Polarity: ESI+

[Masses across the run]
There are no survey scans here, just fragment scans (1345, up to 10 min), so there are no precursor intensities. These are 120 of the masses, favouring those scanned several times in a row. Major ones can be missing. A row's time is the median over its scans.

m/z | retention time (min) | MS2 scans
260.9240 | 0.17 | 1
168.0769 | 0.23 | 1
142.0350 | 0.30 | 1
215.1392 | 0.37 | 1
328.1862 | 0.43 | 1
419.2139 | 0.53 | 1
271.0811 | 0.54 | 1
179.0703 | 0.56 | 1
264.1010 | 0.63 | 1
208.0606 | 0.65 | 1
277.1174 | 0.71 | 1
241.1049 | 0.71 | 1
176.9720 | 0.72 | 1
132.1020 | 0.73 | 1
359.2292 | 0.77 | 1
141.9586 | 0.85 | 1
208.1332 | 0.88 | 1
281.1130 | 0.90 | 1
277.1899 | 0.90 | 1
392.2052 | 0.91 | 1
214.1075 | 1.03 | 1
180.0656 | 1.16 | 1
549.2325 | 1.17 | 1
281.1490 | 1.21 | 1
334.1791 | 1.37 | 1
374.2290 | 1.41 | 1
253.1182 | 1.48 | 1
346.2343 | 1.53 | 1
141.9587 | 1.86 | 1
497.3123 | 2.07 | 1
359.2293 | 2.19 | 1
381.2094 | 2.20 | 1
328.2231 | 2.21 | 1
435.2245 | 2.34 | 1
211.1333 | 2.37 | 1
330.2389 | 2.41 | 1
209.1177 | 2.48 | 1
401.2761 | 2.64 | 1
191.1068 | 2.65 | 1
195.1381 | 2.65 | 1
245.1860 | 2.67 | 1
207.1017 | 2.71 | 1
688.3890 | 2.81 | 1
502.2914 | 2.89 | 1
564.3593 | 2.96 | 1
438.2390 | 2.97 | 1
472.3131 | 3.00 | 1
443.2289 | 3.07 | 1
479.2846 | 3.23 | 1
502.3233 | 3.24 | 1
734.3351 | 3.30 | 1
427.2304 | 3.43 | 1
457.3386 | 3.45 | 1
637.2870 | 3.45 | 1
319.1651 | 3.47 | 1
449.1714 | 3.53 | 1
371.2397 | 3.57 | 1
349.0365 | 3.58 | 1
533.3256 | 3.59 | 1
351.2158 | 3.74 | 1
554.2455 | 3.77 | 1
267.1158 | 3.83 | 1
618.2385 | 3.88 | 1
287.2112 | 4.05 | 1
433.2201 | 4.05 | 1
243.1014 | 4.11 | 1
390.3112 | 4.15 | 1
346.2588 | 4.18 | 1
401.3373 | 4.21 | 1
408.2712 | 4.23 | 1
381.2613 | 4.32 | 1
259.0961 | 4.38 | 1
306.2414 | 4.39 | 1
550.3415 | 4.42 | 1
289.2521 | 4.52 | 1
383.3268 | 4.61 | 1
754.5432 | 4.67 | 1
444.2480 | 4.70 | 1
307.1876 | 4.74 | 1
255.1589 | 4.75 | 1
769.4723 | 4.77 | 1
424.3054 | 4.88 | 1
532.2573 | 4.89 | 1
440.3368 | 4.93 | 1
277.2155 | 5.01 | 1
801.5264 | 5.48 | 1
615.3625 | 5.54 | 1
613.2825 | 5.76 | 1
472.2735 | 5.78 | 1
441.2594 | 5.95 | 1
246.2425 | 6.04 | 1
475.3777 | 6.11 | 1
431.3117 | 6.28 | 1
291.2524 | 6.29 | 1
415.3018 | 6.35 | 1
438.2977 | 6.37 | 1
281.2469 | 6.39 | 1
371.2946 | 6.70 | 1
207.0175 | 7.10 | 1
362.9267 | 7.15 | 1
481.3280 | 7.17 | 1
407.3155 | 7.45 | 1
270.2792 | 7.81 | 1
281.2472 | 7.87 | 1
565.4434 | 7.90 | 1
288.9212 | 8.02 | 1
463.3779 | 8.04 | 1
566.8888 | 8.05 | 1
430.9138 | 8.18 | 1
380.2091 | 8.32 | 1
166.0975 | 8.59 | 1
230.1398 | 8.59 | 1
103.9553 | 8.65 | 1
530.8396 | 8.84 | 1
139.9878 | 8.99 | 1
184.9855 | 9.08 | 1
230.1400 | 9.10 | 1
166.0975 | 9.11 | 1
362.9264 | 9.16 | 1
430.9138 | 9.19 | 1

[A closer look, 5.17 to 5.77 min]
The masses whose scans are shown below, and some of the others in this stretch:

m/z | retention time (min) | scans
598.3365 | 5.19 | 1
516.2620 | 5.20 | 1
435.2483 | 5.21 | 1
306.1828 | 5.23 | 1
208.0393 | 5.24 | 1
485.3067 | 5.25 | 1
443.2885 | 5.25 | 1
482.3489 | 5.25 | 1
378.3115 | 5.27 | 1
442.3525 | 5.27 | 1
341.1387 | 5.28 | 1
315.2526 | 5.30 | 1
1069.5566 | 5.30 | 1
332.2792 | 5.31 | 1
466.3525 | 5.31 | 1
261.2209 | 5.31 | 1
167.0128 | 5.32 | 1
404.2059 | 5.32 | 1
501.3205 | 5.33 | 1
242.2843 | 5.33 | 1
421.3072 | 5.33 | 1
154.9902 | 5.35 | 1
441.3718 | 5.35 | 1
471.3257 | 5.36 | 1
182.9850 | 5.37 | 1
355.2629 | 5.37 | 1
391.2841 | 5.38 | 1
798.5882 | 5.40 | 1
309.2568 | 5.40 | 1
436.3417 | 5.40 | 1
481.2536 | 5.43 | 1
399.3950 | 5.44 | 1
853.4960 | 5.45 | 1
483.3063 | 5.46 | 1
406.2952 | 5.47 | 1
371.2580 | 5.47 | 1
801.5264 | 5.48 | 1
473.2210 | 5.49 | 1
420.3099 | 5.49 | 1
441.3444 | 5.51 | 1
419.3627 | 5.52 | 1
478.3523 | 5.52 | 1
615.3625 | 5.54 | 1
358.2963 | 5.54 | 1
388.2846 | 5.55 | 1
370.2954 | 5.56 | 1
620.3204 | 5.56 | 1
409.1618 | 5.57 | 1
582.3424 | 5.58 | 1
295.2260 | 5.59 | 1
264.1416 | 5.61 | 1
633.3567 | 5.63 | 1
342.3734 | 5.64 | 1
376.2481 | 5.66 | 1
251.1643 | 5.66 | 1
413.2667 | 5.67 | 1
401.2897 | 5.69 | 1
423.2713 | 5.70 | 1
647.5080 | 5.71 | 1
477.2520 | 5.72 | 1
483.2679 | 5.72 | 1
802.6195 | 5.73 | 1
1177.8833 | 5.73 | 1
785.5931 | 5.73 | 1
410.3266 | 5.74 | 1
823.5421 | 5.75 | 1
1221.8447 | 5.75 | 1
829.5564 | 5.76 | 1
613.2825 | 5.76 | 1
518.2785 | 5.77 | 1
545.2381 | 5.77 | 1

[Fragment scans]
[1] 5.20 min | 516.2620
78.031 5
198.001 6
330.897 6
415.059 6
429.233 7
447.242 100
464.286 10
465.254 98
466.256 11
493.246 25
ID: Tentative formulas, best first: C25H42NO8S+, score 0.15. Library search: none.

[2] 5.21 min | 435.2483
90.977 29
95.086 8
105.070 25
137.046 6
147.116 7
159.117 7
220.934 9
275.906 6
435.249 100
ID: Low-mass fragments fit 159.117 C12H15+, 105.070 C8H9+, 95.086 C7H11+. No formula scored well. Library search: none.

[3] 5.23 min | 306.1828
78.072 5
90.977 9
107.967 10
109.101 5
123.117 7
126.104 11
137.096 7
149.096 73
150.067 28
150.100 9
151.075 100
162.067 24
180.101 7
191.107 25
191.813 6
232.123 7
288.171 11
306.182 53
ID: Low-mass fragments fit 137.096 C9H13O+, 123.117 C9H15+, 109.101 C8H13+. Tentative formulas, best first: C14H29NO4P+, score 0.21. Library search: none.

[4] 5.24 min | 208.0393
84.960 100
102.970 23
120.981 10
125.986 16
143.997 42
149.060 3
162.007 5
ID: Reads as calcium adduct ion (CaC7H10N3O2+). Confidence 0.80.

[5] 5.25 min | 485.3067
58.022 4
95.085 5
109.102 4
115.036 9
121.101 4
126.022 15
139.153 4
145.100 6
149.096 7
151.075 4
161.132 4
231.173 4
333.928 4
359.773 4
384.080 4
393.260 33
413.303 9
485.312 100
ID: Ion formula probably C24H46NaO8+. This scan alone may not settle the call. Confidence 0.87.
Peak assignments:
- 95.085 = C7H11+
- 109.102 = C8H13+
- 115.036 = C3H8NaO3+
- 121.101 = C9H13+
- 149.096 = C10H13O+
- 151.075 = C9H11O2+
- 161.132 = C12H17+
- 231.173 = C14H24NaO+
- 393.260 = C21H38NaO5+ (loss of C3H8O3)
- 485.312 = C24H46NaO8+ precursor

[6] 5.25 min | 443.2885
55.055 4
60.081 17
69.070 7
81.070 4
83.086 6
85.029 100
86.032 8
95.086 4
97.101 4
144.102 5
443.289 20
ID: Ion formula probably C24H40N2NaO4+. Another ion of the same compound would help confirm this. Confidence 0.88.
Peak assignments:
- 60.081 = C3H10N+
- 69.070 = C5H9+
- 81.070 = C6H9+
- 83.086 = C6H11+
- 85.029 = C4H5O2+
- 97.101 = C7H13+
- 144.102 = C7H14NO2+
- 443.289 = C24H40N2NaO4+ precursor

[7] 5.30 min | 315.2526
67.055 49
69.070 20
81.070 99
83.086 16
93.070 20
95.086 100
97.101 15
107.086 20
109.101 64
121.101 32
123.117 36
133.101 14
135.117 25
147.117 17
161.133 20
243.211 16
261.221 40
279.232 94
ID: Ion C18H35O4+, likely [M+H]+ of C18H34O4; structure open. Confidence 0.81.
Peak assignments:
- 67.055 = C5H7+
- 69.070 = C5H9+
- 81.070 = C6H9+
- 83.086 = C6H11+
- 93.070 = C7H9+
- 95.086 = C7H11+
- 97.101 = C7H13+
- 107.086 = C8H11+
- 109.101 = C8H13+
- 121.101 = C9H13+
- 123.117 = C9H15+
- 133.101 = C10H13+
- 135.117 = C10H15+
- 147.117 = C11H15+
- 161.133 = C12H17+
- 243.211 = C18H27+
- 261.221 = C18H29O+ (loss of 3 H2O)
- 279.232 = C18H31O2+ (loss of 2 H2O)
Candidates for C18H34O4 [M+H]+, with the chance of each:
- 18-hydroxy-(9,10)-epoxy-octadecanoate, O=C(O)CCCCCCCC1OC1CCCCCCCCO, p=10%
- other, p=90%

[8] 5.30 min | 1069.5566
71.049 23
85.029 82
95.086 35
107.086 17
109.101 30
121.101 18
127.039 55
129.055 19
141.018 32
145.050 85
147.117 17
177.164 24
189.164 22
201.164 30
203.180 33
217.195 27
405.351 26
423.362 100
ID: Likely Soyasaponin bg, CC1=C(O)C(=O)CC(OC2CC(C)(C)CC3C4=CCC5C6(C)CCC(OC7OC(C(=O)O)C(O)C(O)C7OC7OC(CO)C(O)C(O)C7OC7OC(C)C(O)C(O)C7O)C(C)(CO)C6CCC5(C)C4(C)CCC23C)O1 or a close isomer (C54H84O21, [M+H]+). Confidence 0.90.
Peak assignments:
- 71.049 = C4H7O+
- 85.029 = C4H5O2+
- 95.086 = C7H11+
- 107.086 = C8H11+
- 109.101 = C8H13+
- 121.101 = C9H13+
- 127.039 = C6H7O3+
- 129.055 = C6H9O3+
- 141.018 = C6H5O4+
- 145.050 = C6H9O4+
- 147.117 = C11H15+
- 177.164 = C13H21+
- 189.164 = C14H21+
- 201.164 = C15H21+
- 203.180 = C15H23+
- 217.195 = C16H25+
- 405.351 = C30H45+
- 423.362 = C30H47O+
Candidates, with the chance of each:
- Soyasaponin bg, CC1=C(O)C(=O)CC(OC2CC(C)(C)CC3C4=CCC5C6(C)CCC(OC7OC(C(=O)O)C(O)C(O)C7OC7OC(CO)C(O)C(O)C7OC7OC(C)C(O)C(O)C7O)C(C)(CO)C6CCC5(C)C4(C)CCC23C)O1 as [M+H]+, p=21%
- Primulic acid, CC1OC(OC2C(OC3CCC4(C)C(CCC5(C)C4CC=C4C6CC(C)(C)CCC6(CO)C(O)CC45C)C3(C)C)OC(C(=O)O)C(OC3OC(COC4OC(CO)C(O)C(O)C4O)C(O)C(O)C3O)C2O)C(O)C(O)C1O as [M+H-2H2O]+, p=3%
- other, p=76%

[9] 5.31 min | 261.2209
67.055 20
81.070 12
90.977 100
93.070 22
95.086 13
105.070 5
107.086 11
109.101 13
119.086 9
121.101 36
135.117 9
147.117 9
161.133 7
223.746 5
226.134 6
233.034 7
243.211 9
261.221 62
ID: The ion is C18H29O+. Confidence 1.00.
Peak assignments:
- 67.055 = C5H7+
- 81.070 = C6H9+
- 93.070 = C7H9+
- 95.086 = C7H11+
- 105.070 = C8H9+
- 107.086 = C8H11+
- 109.101 = C8H13+
- 119.086 = C9H11+
- 121.101 = C9H13+
- 135.117 = C10H15+
- 147.117 = C11H15+
- 161.133 = C12H17+
- 243.211 = C18H27+ (loss of H2O)
- 261.221 = C18H29O+ precursor

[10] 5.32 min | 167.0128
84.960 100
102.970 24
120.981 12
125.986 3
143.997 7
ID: Reads as inorganic or metal-containing ion. Confidence 0.80.

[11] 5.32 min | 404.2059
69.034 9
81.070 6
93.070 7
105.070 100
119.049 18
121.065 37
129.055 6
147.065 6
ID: Ion C22H30NO6+, likely [M+NH4]+ of C22H26O6; structure open. Confidence 0.96.
Peak assignments:
- 69.034 = C4H5O+
- 81.070 = C6H9+
- 93.070 = C7H9+
- 105.070 = C8H9+
- 119.049 = C8H7O+
- 121.065 = C8H9O+
- 129.055 = C6H9O3+
- 147.065 = C6H11O4+
Candidates for C22H26O6 [M+NH4]+, with the chance of each:
- Cc1ccc(C2OC3COC(c4ccc(C)cc4)OC3C(C(O)CO)O2)cc1, p=47%
- Cc1ccc(C2OCC(C(O)C(O)C3COC(c4ccc(C)cc4)O3)O2)cc1, p=9%
- Cc1ccccc1C1OC2COC(c3ccccc3C)OC2C(C(O)CO)O1, p=4%
- Cc1ccc(C2OCC(C3OC(c4ccc(C)cc4)OC3C(O)CO)O2)cc1, p=3%
- other, p=37%

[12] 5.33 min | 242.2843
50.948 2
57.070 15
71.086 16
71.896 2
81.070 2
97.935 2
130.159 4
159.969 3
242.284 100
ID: The ion is C16H36N+. Confidence 1.00. Likely class: Organonitrogen compounds.
Peak assignments:
- 57.070 = C4H9+
- 71.086 = C5H11+
- 130.159 = C8H20N+
- 242.284 = C16H36N+ precursor

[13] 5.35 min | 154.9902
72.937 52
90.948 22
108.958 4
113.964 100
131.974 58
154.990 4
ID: Reads as inorganic or metal-containing ion. Confidence 0.80.

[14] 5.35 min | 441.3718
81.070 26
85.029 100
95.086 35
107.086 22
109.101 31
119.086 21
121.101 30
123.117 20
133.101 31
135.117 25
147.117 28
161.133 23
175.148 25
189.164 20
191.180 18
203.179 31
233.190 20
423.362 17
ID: The ion is C30H49O2+. Confidence 1.00. Likely class: Prenol lipids.
Peak assignments:
- 81.070 = C6H9+
- 85.029 = C4H5O2+
- 95.086 = C7H11+
- 107.086 = C8H11+
- 109.101 = C8H13+
- 119.086 = C9H11+
- 121.101 = C9H13+
- 123.117 = C9H15+
- 133.101 = C10H13+
- 135.117 = C10H15+
- 147.117 = C11H15+
- 161.133 = C12H17+
- 175.148 = C13H19+
- 189.164 = C14H21+
- 191.180 = C14H23+
- 203.179 = C15H23+
- 233.190 = C16H25O+
- 423.362 = C30H47O+ (loss of H2O)

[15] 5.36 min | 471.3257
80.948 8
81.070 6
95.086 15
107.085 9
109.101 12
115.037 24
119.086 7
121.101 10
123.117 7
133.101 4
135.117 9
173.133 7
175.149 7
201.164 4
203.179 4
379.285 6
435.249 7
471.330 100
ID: Low-mass fragments fit 173.133 C13H17+, 135.117 C10H15+, 133.101 C10H13+, 123.117 C9H15+, 121.101 C9H13+, 119.086 C9H11+, 109.101 C8H13+, 107.085 C8H11+, 95.086 C7H11+, 81.070 C6H9+. No formula scored well. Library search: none.

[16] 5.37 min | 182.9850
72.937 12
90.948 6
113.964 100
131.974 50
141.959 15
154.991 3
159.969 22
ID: Reads as inorganic or metal-containing ion. Confidence 0.80.

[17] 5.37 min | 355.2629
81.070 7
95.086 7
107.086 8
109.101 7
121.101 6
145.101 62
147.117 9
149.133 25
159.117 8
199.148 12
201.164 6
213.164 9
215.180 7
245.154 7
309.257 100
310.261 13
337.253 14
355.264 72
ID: The ion is C24H35O2+. Confidence 1.00. Likely class: Steroids and steroid derivatives. Possibly formed in the source.
Peak assignments:
- 81.070 = C6H9+
- 95.086 = C7H11+
- 107.086 = C8H11+
- 109.101 = C8H13+
- 121.101 = C9H13+
- 145.101 = C11H13+
- 147.117 = C11H15+
- 149.133 = C11H17+
- 159.117 = C12H15+
- 199.148 = C15H19+
- 201.164 = C15H21+
- 213.164 = C16H21+
- 215.180 = C16H23+
- 245.154 = C16H21O2+
- 309.257 = C23H33+ (loss of CH2O2)
- 337.253 = C24H33O+ (loss of H2O)
- 355.264 = C24H35O2+ precursor

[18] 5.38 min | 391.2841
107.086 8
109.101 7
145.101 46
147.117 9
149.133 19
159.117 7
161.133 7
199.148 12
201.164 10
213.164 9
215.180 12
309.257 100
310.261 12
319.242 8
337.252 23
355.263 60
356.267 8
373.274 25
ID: [M+H]+, C24H38O4, CC(CCC(=O)O)C1CCC2C3CCC4CC(O)CCC4(C)C3CC(=O)C12C, 12-Ketolithocholic acid [level 2]. Belongs to Lipids and lipid-like molecules / Steroids and steroid derivatives.
Peak assignments:
- 107.086 = C8H11+
- 109.101 = C8H13+
- 145.101 = C11H13+
- 147.117 = C11H15+
- 149.133 = C11H17+
- 159.117 = C12H15+
- 161.133 = C12H17+
- 199.148 = C15H19+
- 201.164 = C15H21+
- 213.164 = C16H21+
- 215.180 = C16H23+
- 309.257 = C23H33+
- 319.242 = C24H31+
- 337.252 = C24H33O+ (loss of 3 H2O)
- 355.263 = C24H35O2+ (loss of 2 H2O)
- 373.274 = C24H37O3+ (loss of H2O)

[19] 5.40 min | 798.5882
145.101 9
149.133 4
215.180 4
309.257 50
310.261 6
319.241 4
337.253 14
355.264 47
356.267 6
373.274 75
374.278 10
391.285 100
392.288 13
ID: Likely 12-Ketolithocholic acid, CC(CCC(=O)O)C1CCC2C3CCC4CC(O)CCC4(C)C3CC(=O)C12C or a close isomer (C24H38O4, [2M+NH4]+). Confidence 0.78. Likely class: Steroids and steroid derivatives. Another ion of the same compound would help confirm this.
Peak assignments:
- 145.101 = C11H13+
- 149.133 = C11H17+
- 309.257 = C23H33+
- 337.253 = C24H33O+
- 355.264 = C24H35O2+
- 373.274 = C24H37O3+
- 391.285 = C24H39O4+

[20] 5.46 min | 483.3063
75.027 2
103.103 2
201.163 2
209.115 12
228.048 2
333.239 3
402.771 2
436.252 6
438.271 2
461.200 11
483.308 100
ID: Ion formula probably C28H44NaO5+. This scan alone may not settle the call.

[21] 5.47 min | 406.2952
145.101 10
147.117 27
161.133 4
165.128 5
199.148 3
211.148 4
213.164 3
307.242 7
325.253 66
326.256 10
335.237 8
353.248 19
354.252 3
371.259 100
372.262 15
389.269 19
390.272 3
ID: The ion is C24H40NO4+. Confidence 1.00. Likely class: Steroids and steroid derivatives.
Peak assignments:
- 145.101 = C11H13+
- 147.117 = C11H15+
- 165.128 = C11H17O+
- 307.242 = C23H31+
- 325.253 = C23H33O+
- 335.237 = C24H31O+
- 353.248 = C24H33O2+ (loss of 2 H2O + NH3)
- 371.259 = C24H35O3+ (loss of H2O + NH3)
- 389.269 = C24H37O4+ (loss of NH3)

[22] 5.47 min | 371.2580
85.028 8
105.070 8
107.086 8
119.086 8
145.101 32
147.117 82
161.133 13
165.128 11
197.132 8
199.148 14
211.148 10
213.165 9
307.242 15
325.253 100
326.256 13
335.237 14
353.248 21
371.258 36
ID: The ion is C24H35O3+. Confidence 1.00. Likely class: Steroids and steroid derivatives.
Peak assignments:
- 85.028 = C4H5O2+
- 105.070 = C8H9+
- 107.086 = C8H11+
- 119.086 = C9H11+
- 145.101 = C11H13+
- 147.117 = C11H15+
- 161.133 = C12H17+
- 165.128 = C11H17O+
- 197.132 = C15H17+
- 199.148 = C15H19+
- 211.148 = C16H19+
- 213.165 = C16H21+
- 307.242 = C23H31+ (loss of CH2O2 + H2O)
- 325.253 = C23H33O+ (loss of CH2O2)
- 335.237 = C24H31O+ (loss of 2 H2O)
- 353.248 = C24H33O2+ (loss of H2O)
- 371.258 = C24H35O3+ precursor

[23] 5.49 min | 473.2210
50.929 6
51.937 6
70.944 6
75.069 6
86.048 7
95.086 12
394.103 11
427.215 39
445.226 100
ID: Losses from the precursor: CO to 445.226, CH2O2 to 427.215. Low-mass fragments fit 95.086 C7H11+. Tentative formulas, best first: C24H33N4O4S+, score 0.10. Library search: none.

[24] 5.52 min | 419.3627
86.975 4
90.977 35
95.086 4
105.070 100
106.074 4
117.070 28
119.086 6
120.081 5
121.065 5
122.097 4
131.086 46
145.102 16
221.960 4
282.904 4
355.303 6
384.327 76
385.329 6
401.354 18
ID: Ion C26H47N2O2+, likely [M+H]+ of C26H46N2O2; structure open. Confidence 0.82.
Peak assignments:
- 95.086 = C7H11+
- 105.070 = C8H9+
- 117.070 = C9H9+
- 119.086 = C9H11+
- 120.081 = C8H10N+
- 121.065 = C8H9O+
- 122.097 = C8H12N+
- 131.086 = C10H11+
- 145.102 = C11H13+
- 384.327 = C26H42NO+ (loss of H2O + NH3)
- 401.354 = C26H45N2O+ (loss of H2O)

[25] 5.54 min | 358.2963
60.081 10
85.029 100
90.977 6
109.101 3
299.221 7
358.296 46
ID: Fragments are those of a acylcarnitine. Mass fits CAR 13:0, C20H39NO4, as [M+H]+.
Peak assignments:
- 60.081 = C3H10N+
- 85.029 = C4H5O2+
- 299.221 = C17H31O4+ (loss of C3H9N)
- 358.296 = C20H40NO4+ precursor

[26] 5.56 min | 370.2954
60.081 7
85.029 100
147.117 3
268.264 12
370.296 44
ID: CAR 14:1, C21H39NO4, [M+H]+; acylcarnitine by its class-specific fragments.
Peak assignments:
- 60.081 = C3H10N+
- 85.029 = C4H5O2+
- 268.264 = C17H34NO+
- 370.296 = C21H40NO4+ precursor

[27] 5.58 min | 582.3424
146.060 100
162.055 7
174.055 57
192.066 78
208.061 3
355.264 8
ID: Ion C34H48NO7+, likely [M+H]+ of C34H47NO7; structure open. Confidence 0.95. Likely class: Steroids and steroid derivatives.
Peak assignments:
- 146.060 = C9H8NO+
- 162.055 = C9H8NO2+
- 174.055 = C10H8NO2+
- 192.066 = C10H10NO3+
- 355.264 = C24H35O2+
Candidates for C34H47NO7 [M+H]+, with the chance of each:
- CC(CCC(=O)O)C1CCC2C3C(O)CC4CC(OC(=O)CC5C(=O)Nc6ccccc65)CCC4(C)C3CC(O)C12C (in silico), p=17%
- other, p=83%

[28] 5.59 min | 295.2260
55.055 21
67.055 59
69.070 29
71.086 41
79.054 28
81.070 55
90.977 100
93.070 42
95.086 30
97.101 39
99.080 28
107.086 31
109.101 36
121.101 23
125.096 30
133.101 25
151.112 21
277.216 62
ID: Ion C18H31O3+, likely [M+H]+ of C18H30O3; structure open. Confidence 0.83.
Peak assignments:
- 55.055 = C4H7+
- 67.055 = C5H7+
- 69.070 = C5H9+
- 71.086 = C5H11+
- 79.054 = C6H7+
- 81.070 = C6H9+
- 93.070 = C7H9+
- 95.086 = C7H11+
- 97.101 = C7H13+
- 99.080 = C6H11O+
- 107.086 = C8H11+
- 109.101 = C8H13+
- 121.101 = C9H13+
- 125.096 = C8H13O+
- 133.101 = C10H13+
- 151.112 = C10H15O+
- 277.216 = C18H29O2+ (loss of H2O)

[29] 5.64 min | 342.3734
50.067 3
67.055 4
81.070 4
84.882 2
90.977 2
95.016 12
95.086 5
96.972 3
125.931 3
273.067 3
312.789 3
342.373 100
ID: Low-mass fragments fit 95.086 C7H11+, 81.070 C6H9+, 67.055 C5H7+. No formula scored well. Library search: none.

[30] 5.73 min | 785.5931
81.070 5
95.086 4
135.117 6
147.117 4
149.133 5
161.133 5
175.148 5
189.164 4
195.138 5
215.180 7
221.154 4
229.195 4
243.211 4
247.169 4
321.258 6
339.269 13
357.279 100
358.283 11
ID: The ion is C48H81O8+. Confidence 1.00. Likely class: Steroids and steroid derivatives.
Peak assignments:
- 81.070 = C6H9+
- 135.117 = C10H15+
- 149.133 = C11H17+
- 161.133 = C12H17+
- 175.148 = C13H19+
- 195.138 = C12H19O2+
- 215.180 = C16H23+
- 221.154 = C14H21O2+
- 243.211 = C18H27+
- 321.258 = C24H33+
- 339.269 = C24H35O+
- 357.279 = C24H37O2+

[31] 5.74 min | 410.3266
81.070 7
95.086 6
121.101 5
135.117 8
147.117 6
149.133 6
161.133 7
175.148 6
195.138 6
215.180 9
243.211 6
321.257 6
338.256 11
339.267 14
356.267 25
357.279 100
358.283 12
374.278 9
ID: Formula C24H40O4, ion [M+NH4]+. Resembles Deoxycholic acid (CC(CCC(=O)O)C1CCC2C3CCC4CC(O)CCC4(C)C3CC(O)C12C) but not peak for peak; possibly an isomer. Alternative with the same formula: ChenoDeoxyCholic acid (CC(CCC(=O)O)C1CCC2C3C(O)CC4CC(O)CCC4(C)C3CCC12C). Belongs to Lipids and lipid-like molecules / Steroids and steroid derivatives.
Peak assignments:
- 81.070 = C6H9+
- 95.086 = C7H11+
- 121.101 = C9H13+
- 135.117 = C10H15+
- 147.117 = C11H15+
- 149.133 = C11H17+
- 161.133 = C12H17+
- 175.148 = C13H19+
- 195.138 = C12H19O2+
- 215.180 = C16H23+
- 321.257 = C24H33+
- 339.267 = C24H35O+
- 357.279 = C24H37O2+ (loss of 2 H2O + NH3)

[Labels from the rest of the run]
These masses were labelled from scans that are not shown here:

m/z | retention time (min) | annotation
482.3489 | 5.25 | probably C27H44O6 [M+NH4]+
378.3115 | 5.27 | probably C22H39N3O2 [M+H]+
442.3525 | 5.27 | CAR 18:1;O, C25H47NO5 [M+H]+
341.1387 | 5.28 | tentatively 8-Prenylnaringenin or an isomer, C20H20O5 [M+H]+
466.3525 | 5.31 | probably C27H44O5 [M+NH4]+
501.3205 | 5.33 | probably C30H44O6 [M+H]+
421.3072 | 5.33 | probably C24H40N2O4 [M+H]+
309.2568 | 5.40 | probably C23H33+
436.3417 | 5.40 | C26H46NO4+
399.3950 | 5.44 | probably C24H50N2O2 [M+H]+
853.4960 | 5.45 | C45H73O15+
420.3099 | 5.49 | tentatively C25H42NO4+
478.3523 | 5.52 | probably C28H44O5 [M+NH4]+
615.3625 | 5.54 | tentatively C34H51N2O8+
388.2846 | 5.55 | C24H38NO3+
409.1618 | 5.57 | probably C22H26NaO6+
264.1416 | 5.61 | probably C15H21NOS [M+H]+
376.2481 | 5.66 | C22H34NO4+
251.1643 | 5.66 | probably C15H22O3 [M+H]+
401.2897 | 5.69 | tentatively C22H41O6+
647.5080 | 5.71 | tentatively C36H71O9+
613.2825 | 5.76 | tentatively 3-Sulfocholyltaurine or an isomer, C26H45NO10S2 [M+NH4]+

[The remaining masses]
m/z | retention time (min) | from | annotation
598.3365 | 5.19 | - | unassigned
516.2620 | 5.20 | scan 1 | unassigned
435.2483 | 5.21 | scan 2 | unassigned
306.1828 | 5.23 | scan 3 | unassigned
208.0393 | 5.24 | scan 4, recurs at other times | probably a calcium adduct ion (perhaps background, or a peak's tail)
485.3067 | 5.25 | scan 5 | tentatively C24H46NaO8+
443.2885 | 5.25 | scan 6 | tentatively C24H40N2NaO4+
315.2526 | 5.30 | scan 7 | probably C18H34O4 [M+H]+
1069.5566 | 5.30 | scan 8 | likely Soyasaponin bg or an isomer, C54H84O21 [M+H]+
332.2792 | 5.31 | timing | probably [M+NH4]+ of the molecule that gives 315.2526 (C18H34O4)
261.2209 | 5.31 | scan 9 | C18H29O+
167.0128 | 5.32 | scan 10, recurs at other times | probably an inorganic or metal-containing ion (perhaps background, or a peak's tail)
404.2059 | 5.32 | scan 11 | probably C22H26O6 [M+NH4]+
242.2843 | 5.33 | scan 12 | C16H36N+
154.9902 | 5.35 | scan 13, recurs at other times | probably an inorganic or metal-containing ion (perhaps background, or a peak's tail)
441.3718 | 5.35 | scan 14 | C30H49O2+
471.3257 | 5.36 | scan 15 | unassigned
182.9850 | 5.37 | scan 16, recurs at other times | probably an inorganic or metal-containing ion (perhaps background, or a peak's tail)
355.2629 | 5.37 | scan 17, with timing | probably [M+H-2H2O]+ of the molecule that gives 798.5882 (likely 12-Ketolithocholic acid or an isomer)
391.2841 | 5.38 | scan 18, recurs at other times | putatively 12-Ketolithocholic acid, C24H38O4 [M+H]+ (perhaps background, or a peak's tail)
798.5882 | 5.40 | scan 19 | likely 12-Ketolithocholic acid or an isomer, C24H38O4 [2M+NH4]+
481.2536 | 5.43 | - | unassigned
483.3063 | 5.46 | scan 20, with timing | probably [M+Na]+ of the molecule that gives 478.3523 (C28H44O5)
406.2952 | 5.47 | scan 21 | C24H40NO4+
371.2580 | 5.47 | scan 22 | C24H35O3+
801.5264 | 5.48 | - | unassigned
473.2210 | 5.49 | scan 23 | unassigned
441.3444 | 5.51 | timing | probably [M+Na]+ of the molecule that gives 419.3627 (C26H46N2O2)
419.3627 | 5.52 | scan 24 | probably C26H46N2O2 [M+H]+
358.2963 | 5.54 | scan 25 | CAR 13:0, C20H39NO4 [M+H]+
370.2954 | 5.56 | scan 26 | CAR 14:1, C21H39NO4 [M+H]+
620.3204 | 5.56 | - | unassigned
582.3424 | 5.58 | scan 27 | probably C34H47NO7 [M+H]+
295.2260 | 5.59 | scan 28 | probably C18H30O3 [M+H]+
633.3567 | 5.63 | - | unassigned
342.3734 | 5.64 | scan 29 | unassigned
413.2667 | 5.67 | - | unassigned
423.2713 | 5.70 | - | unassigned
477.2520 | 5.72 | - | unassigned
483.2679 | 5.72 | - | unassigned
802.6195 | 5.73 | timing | probably [2M+NH4]+ of the molecule that gives 410.3266 (tentatively Deoxycholic acid or an isomer)
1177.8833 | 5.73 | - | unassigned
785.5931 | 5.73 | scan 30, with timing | probably [2M+H]+ of the molecule that gives 410.3266 (tentatively Deoxycholic acid or an isomer)
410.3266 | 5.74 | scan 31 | tentatively Deoxycholic acid or an isomer, C24H40O4 [M+NH4]+
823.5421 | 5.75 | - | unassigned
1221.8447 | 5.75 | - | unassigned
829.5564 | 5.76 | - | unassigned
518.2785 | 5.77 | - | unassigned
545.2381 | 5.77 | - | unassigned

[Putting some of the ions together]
- At 5.30 min, 2 masses probably come from one molecule, C18H34O4: 315.2526 [M+H]+ and 332.2792 [M+NH4]+.
- At 5.40 min, 2 masses probably come from one molecule, likely 12-Ketolithocholic acid or an isomer (C24H38O4): 798.5882 [2M+NH4]+ and 355.2629 [M+H-2H2O]+.
- At 5.52 min, 2 masses probably come from one molecule, C26H46N2O2: 419.3627 [M+H]+ and 441.3444 [M+Na]+.
- At 5.52 min, 2 masses probably come from one molecule, C28H44O5: 478.3523 [M+NH4]+ and 483.3063 [M+Na]+.
- At 5.74 min, 3 masses probably come from one molecule, tentatively Deoxycholic acid or an isomer (C24H40O4): 410.3266 [M+NH4]+, 785.5931 [2M+H]+ and 802.6195 [2M+NH4]+.